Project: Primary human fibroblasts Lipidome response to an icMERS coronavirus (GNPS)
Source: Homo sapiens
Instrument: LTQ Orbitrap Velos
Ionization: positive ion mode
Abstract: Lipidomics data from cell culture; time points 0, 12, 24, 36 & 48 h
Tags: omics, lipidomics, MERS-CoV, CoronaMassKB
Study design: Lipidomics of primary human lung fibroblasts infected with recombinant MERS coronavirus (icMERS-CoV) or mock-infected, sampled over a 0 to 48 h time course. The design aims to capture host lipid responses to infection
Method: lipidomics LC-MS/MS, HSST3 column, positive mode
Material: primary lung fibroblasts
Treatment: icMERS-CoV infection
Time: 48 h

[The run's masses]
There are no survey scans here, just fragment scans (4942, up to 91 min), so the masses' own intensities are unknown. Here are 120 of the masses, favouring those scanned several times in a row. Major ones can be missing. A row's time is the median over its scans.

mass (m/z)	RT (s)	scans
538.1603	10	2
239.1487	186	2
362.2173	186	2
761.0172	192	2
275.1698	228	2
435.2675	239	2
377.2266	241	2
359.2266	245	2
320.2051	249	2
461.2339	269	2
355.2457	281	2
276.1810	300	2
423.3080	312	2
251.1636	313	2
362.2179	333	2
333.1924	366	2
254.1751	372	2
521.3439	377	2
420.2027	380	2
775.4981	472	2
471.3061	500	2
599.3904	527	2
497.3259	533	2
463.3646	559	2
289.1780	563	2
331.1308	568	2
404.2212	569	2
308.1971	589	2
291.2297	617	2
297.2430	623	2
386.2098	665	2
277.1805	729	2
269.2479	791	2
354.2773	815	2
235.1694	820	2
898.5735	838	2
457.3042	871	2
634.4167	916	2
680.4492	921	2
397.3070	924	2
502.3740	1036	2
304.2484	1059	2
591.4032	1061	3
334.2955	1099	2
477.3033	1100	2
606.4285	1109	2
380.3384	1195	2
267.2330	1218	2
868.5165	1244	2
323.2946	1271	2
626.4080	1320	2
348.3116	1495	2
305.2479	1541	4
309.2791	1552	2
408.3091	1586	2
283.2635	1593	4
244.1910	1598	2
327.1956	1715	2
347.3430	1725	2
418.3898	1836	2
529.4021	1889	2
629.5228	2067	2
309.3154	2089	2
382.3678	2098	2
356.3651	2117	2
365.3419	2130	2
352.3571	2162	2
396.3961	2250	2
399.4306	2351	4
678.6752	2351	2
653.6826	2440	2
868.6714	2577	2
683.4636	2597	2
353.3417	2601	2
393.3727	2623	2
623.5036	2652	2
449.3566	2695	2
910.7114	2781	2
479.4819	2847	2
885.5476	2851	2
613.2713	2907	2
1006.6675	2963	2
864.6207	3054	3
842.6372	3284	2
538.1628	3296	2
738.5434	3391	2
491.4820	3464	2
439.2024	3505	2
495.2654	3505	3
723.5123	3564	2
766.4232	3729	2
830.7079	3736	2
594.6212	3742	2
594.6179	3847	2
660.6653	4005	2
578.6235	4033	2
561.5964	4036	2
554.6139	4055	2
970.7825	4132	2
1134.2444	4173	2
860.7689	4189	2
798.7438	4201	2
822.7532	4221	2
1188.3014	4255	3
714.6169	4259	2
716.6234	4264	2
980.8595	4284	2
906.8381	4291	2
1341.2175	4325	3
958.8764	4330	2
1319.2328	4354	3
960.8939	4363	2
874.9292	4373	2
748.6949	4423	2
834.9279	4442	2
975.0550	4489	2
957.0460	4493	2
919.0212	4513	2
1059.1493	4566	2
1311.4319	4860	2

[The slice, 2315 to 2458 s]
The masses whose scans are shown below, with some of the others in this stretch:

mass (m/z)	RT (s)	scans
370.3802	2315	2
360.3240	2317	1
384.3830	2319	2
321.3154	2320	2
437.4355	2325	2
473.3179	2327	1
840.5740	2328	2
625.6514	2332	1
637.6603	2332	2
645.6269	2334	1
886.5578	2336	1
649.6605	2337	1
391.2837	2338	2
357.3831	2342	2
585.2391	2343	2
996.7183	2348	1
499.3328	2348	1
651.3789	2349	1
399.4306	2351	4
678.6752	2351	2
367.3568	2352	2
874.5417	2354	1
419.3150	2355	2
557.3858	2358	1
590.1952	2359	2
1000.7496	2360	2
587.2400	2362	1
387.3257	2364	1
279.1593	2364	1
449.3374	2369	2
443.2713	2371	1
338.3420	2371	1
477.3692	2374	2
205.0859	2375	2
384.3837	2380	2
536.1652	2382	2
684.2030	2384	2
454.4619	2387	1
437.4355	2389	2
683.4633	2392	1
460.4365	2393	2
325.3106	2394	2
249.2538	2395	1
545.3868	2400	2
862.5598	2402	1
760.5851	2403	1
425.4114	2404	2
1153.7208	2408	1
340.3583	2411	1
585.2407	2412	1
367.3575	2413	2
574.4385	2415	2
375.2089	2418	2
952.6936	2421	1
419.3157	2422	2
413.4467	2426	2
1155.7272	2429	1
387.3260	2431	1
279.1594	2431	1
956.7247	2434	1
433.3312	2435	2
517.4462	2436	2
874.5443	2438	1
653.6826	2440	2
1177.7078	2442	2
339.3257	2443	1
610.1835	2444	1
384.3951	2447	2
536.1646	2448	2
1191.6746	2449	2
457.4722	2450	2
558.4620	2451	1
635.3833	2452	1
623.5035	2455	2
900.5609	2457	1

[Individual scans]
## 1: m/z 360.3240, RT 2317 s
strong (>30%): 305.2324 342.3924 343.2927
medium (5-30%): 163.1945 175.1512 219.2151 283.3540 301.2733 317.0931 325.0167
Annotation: Tentative composition C22H43NNaO+. This ion alone may not settle the call.

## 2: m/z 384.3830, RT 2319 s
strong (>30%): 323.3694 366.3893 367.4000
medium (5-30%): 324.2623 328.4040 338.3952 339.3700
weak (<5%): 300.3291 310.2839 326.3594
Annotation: Tentative composition C24H50NO2+. Some main peaks are unassigned, so the spectrum may be mixed.

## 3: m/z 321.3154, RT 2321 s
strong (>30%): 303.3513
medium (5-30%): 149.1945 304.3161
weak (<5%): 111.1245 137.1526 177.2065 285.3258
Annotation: Ion formula C22H41O+; adduct and structure open. This scan alone may not settle the call. Some main peaks are unassigned, so the spectrum may be mixed.

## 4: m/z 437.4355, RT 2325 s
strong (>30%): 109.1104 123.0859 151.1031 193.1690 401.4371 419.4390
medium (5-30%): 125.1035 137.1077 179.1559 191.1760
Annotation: Ion formula C29H57O2+; adduct and structure open. This scan alone may not settle the call. Some main peaks are unassigned, so the spectrum may be mixed.

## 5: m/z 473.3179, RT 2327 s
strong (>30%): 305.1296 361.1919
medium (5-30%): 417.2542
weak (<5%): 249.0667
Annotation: Ion C29H46O3P+, likely [M+H]+ of C29H45O3P; structure open. Estimated probability 0.75.
Peak assignments: 417.2542: C25H38O3P+ (loss of C4H8) | 361.1919: C21H30O3P+ (loss of C8H16) | 305.1296: C17H22O3P+ (loss of C12H24) | 249.0667: C13H14O3P+

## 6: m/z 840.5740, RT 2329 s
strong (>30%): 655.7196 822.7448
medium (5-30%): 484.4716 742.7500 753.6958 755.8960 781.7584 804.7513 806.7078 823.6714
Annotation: Tentative composition C46H83NO10P+. Some main peaks are unassigned, so the spectrum may be mixed.

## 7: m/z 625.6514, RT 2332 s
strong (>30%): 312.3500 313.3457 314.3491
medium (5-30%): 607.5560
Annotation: Tentative composition C40H83N2O2+. What was isolated is the M+2 isotope of that ion. Estimated probability 0.58.

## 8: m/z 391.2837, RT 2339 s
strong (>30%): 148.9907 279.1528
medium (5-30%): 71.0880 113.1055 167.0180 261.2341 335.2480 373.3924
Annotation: Ion formula C24H39O4+; adduct and structure open. This scan alone may not settle the call. Some main peaks are unassigned, so the spectrum may be mixed.

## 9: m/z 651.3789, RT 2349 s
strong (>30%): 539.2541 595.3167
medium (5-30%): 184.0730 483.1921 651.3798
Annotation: Losses from the precursor: C4H8 to 595.3167. Tentative formulas, best first: C39H56O6P+, score 0.15.

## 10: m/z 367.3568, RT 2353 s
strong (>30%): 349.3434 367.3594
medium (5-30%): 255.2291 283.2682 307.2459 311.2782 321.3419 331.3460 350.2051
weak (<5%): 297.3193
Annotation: Ion formula C24H47O2+; adduct and structure open. This scan alone may not settle the call.

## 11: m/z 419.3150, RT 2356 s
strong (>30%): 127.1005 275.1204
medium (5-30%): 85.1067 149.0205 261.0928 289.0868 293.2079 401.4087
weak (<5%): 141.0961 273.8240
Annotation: Ion formula C26H43O4+; adduct and structure open. This scan alone may not settle the call. Some main peaks are unassigned, so the spectrum may be mixed.

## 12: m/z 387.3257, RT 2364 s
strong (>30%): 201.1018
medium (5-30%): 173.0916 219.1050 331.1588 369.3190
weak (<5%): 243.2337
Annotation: Tentative composition C24H44NaO2+. This ion alone may not settle the call.

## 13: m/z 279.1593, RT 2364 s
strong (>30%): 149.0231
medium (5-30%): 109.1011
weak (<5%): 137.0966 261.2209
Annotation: Ion C16H23O4+, likely [M+H]+ of C16H22O4; structure open. Estimated probability 0.95.
Peak assignments: 149.0231: C8H5O3+ (loss of C8H18O) | 109.1011: C8H13+ (loss of C8H10O4)

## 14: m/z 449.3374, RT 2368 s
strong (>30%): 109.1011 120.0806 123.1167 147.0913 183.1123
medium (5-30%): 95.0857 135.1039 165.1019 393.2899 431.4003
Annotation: Small ions: 147.0913 C9H11N2+, 123.1167 C9H15+, 120.0806 C8H10N+, 109.1011 C8H13+, 95.0857 C7H11+. Often a marker: 120.0806 (phenylalanine immonium); isomers are possible. Tentative formulas, best first: C26H45N2O4+, score 0.47.

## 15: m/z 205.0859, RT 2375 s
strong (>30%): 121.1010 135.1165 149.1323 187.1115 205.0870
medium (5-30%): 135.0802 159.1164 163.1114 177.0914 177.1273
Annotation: Ion formula C12H13O3+; adduct and structure open. This scan alone may not settle the call.

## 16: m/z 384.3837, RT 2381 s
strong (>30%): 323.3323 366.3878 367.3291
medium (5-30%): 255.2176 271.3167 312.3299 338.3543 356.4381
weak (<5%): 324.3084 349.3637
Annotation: Ion formula C24H50NO2+; adduct and structure open. Some main peaks are unassigned, so the spectrum may be mixed.

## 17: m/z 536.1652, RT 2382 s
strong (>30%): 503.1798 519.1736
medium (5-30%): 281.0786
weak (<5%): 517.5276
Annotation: Likely siloxane background ion. This scan alone may not settle the call. Estimated probability 0.93.

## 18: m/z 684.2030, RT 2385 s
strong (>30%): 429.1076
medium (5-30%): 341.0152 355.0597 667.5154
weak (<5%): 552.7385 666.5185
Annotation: Likely siloxane background ion. This scan alone may not settle the call. Estimated probability 0.93.

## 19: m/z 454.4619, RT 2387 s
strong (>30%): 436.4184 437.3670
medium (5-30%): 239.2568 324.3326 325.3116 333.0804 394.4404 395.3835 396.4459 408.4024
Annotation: Tentative composition C29H60NO2+. Some main peaks are unassigned, so the spectrum may be mixed.

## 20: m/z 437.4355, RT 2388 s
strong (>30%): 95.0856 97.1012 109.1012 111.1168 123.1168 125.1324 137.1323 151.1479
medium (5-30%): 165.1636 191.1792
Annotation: Ion C29H57O2+, likely [M+H]+ of C29H56O2; structure open. Estimated probability 0.86.
Peak assignments: 191.1792: C14H23+ | 165.1636: C12H21+ | 151.1479: C11H19+ | 137.1323: C10H17+ | 125.1324: C9H17+ | 123.1168: C9H15+ | 111.1168: C8H15+ | 109.1012: C8H13+ | 97.1012: C7H13+ | 95.0856: C7H11+

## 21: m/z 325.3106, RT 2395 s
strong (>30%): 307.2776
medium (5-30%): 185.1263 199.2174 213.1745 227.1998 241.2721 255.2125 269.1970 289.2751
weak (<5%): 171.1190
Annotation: Ion formula C21H41O2+; adduct and structure open. This scan alone may not settle the call. Some main peaks are unassigned, so the spectrum may be mixed.

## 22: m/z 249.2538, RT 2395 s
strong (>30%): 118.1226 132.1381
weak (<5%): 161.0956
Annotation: Small ions: 132.1381 C7H18NO+, 118.1226 C6H16NO+.

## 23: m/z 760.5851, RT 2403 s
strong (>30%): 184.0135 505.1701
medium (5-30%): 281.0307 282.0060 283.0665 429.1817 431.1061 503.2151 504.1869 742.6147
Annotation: Ion formula C42H83NO8P+; adduct and structure open.

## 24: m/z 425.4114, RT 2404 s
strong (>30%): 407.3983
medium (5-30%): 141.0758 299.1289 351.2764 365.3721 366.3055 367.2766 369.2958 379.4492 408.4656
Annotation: Tentative formulas, best first: C26H53N2O2+, score 0.38.

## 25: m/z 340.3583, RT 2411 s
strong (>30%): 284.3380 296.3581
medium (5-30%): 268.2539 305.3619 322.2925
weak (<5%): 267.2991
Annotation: Tentative composition C22H46NO+. This scan alone may not settle the call. Some main peaks are unassigned, so the spectrum may be mixed.

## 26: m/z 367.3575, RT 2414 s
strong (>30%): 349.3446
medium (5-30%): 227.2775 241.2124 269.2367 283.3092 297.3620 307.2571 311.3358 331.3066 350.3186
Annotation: A weak lead: FA 24:1, C24H46O2, [M+H]+. Estimated probability 0.69.
Peak assignments: 349.3446: C24H45O+ (loss of H2O)

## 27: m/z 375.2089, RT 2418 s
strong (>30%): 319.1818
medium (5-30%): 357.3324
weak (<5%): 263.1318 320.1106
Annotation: Tentative formulas, best first: C21H31N2O2S+, score 0.27.

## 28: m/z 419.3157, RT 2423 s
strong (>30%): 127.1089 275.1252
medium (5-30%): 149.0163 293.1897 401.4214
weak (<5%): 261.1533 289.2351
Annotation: Ion formula C26H43O4+; adduct and structure open. This scan alone may not settle the call. Some main peaks are unassigned, so the spectrum may be mixed.

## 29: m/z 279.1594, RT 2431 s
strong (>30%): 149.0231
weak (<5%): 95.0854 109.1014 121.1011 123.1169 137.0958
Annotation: Ion C16H23O4+, likely [M+H]+ of C16H22O4; structure open. Estimated probability 0.95. Class: Benzene and substituted derivatives.
Peak assignments: 149.0231: C8H5O3+ (loss of C8H18O) | 123.1169: C9H15+ (loss of C7H8O4) | 109.1014: C8H13+ (loss of C8H10O4) | 95.0854: C7H11+ (loss of C9H12O4)

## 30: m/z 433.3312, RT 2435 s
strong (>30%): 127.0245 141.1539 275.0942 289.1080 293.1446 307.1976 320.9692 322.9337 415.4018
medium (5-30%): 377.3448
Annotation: Tentative composition C27H45O4+. This scan alone may not settle the call. Some main peaks are unassigned, so the spectrum may be mixed.

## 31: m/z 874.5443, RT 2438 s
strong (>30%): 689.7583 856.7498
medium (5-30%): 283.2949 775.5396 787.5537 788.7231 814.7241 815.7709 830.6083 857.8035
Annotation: Tentative composition C45H81NO13P+. Some main peaks are unassigned, so the spectrum may be mixed.

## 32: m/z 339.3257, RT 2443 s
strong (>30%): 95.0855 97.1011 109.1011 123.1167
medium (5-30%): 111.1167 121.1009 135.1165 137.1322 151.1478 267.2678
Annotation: Ion C22H43O2+, likely [M+H]+ of C22H42O2; structure open. Estimated probability 0.70.
Peak assignments: 267.2678: C18H35O+ (loss of C4H8O) | 151.1478: C11H19+ (loss of C11H24O2) | 137.1322: C10H17+ | 135.1165: C10H15+ | 123.1167: C9H15+ | 121.1009: C9H13+ | 111.1167: C8H15+ | 109.1011: C8H13+ | 97.1011: C7H13+ | 95.0855: C7H11+

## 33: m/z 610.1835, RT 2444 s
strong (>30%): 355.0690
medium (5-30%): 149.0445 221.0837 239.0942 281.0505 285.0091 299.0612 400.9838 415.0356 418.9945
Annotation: Likely siloxane background ion. Estimated probability 0.95.

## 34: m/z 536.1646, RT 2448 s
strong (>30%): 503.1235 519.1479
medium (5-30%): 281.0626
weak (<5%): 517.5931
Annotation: Likely siloxane background ion. This scan alone may not settle the call. Estimated probability 0.93.

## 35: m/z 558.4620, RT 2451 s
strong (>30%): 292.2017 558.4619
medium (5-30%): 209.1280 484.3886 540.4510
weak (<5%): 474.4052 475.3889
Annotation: Ion C34H60N3O3+, likely [M+H]+ of C34H59N3O3; structure open. Estimated probability 0.95.
Peak assignments: 558.4619: precursor | 540.4510: C34H58N3O2+ (loss of H2O) | 484.3886: C30H50N3O2+ (loss of C4H10O) | 475.3889: C29H51N2O3+ (loss of C5H9N) | 474.4052: C29H52N3O2+ (loss of C5H8O) | 292.2017: C16H26N3O2+ | 209.1280: C11H17N2O2+

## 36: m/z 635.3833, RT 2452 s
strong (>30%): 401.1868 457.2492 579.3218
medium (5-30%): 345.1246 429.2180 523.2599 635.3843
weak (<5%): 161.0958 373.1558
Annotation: Losses from the precursor: C4H8 to 579.3218. Tentative formulas, best first: C39H56O5P+, score 0.09.

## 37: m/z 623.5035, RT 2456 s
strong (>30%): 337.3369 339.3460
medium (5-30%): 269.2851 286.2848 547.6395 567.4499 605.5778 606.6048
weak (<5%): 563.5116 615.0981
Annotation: Ion formula C41H67O4+; adduct and structure open. This scan alone may not settle the call. Some main peaks are unassigned, so the spectrum may be mixed.

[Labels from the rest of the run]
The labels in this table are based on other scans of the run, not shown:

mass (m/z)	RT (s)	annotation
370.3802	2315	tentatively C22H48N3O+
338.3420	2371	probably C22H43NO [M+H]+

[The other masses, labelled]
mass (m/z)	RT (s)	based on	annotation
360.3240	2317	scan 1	tentatively C22H43NNaO+
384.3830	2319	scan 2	tentatively C24H50NO2+ (the spectrum may be mixed)
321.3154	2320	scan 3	probably C22H41O+ (the spectrum may be mixed)
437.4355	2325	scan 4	probably C29H57O2+ (the spectrum may be mixed)
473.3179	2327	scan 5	probably C29H45O3P [M+H]+
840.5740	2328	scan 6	tentatively C46H83NO10P+ (the spectrum may be mixed)
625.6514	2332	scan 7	perhaps an isotope peak of C40H83N2O2+
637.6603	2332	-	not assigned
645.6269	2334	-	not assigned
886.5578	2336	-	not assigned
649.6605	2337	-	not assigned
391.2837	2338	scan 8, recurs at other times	probably C24H39O4+ (the spectrum may be mixed) (perhaps background, or a peak's tail)
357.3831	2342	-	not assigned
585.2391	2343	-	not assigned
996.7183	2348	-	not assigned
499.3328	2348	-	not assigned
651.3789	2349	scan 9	not assigned
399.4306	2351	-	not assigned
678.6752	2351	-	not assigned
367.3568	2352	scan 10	probably C24H47O2+
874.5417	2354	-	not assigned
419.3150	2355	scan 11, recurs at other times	probably C26H43O4+ (the spectrum may be mixed) (perhaps background, or a peak's tail)
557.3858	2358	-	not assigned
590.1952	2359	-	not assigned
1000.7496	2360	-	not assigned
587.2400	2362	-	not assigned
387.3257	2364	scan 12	tentatively C24H44NaO2+
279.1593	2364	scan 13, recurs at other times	probably C16H22O4 [M+H]+ (perhaps background, or a peak's tail)
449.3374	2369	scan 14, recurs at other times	not assigned (perhaps background, or a peak's tail)
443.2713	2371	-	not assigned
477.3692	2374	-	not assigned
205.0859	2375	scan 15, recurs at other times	probably C12H13O3+ (perhaps background, or a peak's tail)
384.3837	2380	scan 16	probably C24H50NO2+ (the spectrum may be mixed)
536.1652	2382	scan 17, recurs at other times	probably a siloxane background ion (perhaps background, or a peak's tail)
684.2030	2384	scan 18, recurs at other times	probably a siloxane background ion (perhaps background, or a peak's tail)
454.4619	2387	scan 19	tentatively C29H60NO2+ (the spectrum may be mixed)
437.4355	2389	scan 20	probably C29H56O2 [M+H]+
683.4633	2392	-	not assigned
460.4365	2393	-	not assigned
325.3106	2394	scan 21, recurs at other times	probably C21H41O2+ (the spectrum may be mixed) (perhaps background, or a peak's tail)
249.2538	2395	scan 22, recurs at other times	not assigned (perhaps background, or a peak's tail)
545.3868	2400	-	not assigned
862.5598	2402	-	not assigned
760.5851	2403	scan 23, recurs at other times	probably C42H83NO8P+ (perhaps background, or a peak's tail)
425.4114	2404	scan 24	not assigned
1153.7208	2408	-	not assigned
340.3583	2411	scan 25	tentatively C22H46NO+ (the spectrum may be mixed)
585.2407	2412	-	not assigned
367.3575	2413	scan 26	tentatively FA 24:1, C24H46O2 [M+H]+
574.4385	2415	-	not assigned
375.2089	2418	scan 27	not assigned
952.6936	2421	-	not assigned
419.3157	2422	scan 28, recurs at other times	probably C26H43O4+ (the spectrum may be mixed) (perhaps background, or a peak's tail)
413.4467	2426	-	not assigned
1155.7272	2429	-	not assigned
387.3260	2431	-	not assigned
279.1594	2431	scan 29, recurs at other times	probably C16H22O4 [M+H]+ (perhaps background, or a peak's tail)
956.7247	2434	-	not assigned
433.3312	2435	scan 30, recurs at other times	tentatively C27H45O4+ (the spectrum may be mixed) (perhaps background, or a peak's tail)
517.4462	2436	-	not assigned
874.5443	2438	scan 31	tentatively C45H81NO13P+ (the spectrum may be mixed)
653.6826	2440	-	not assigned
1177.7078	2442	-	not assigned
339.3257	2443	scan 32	probably C22H42O2 [M+H]+
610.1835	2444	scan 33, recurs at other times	probably a siloxane background ion (perhaps background, or a peak's tail)
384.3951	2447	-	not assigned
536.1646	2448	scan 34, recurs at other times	probably a siloxane background ion (perhaps background, or a peak's tail)
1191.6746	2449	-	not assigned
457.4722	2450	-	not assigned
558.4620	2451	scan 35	probably C34H59N3O3 [M+H]+
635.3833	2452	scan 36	not assigned
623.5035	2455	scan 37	probably C41H67O4+ (the spectrum may be mixed)
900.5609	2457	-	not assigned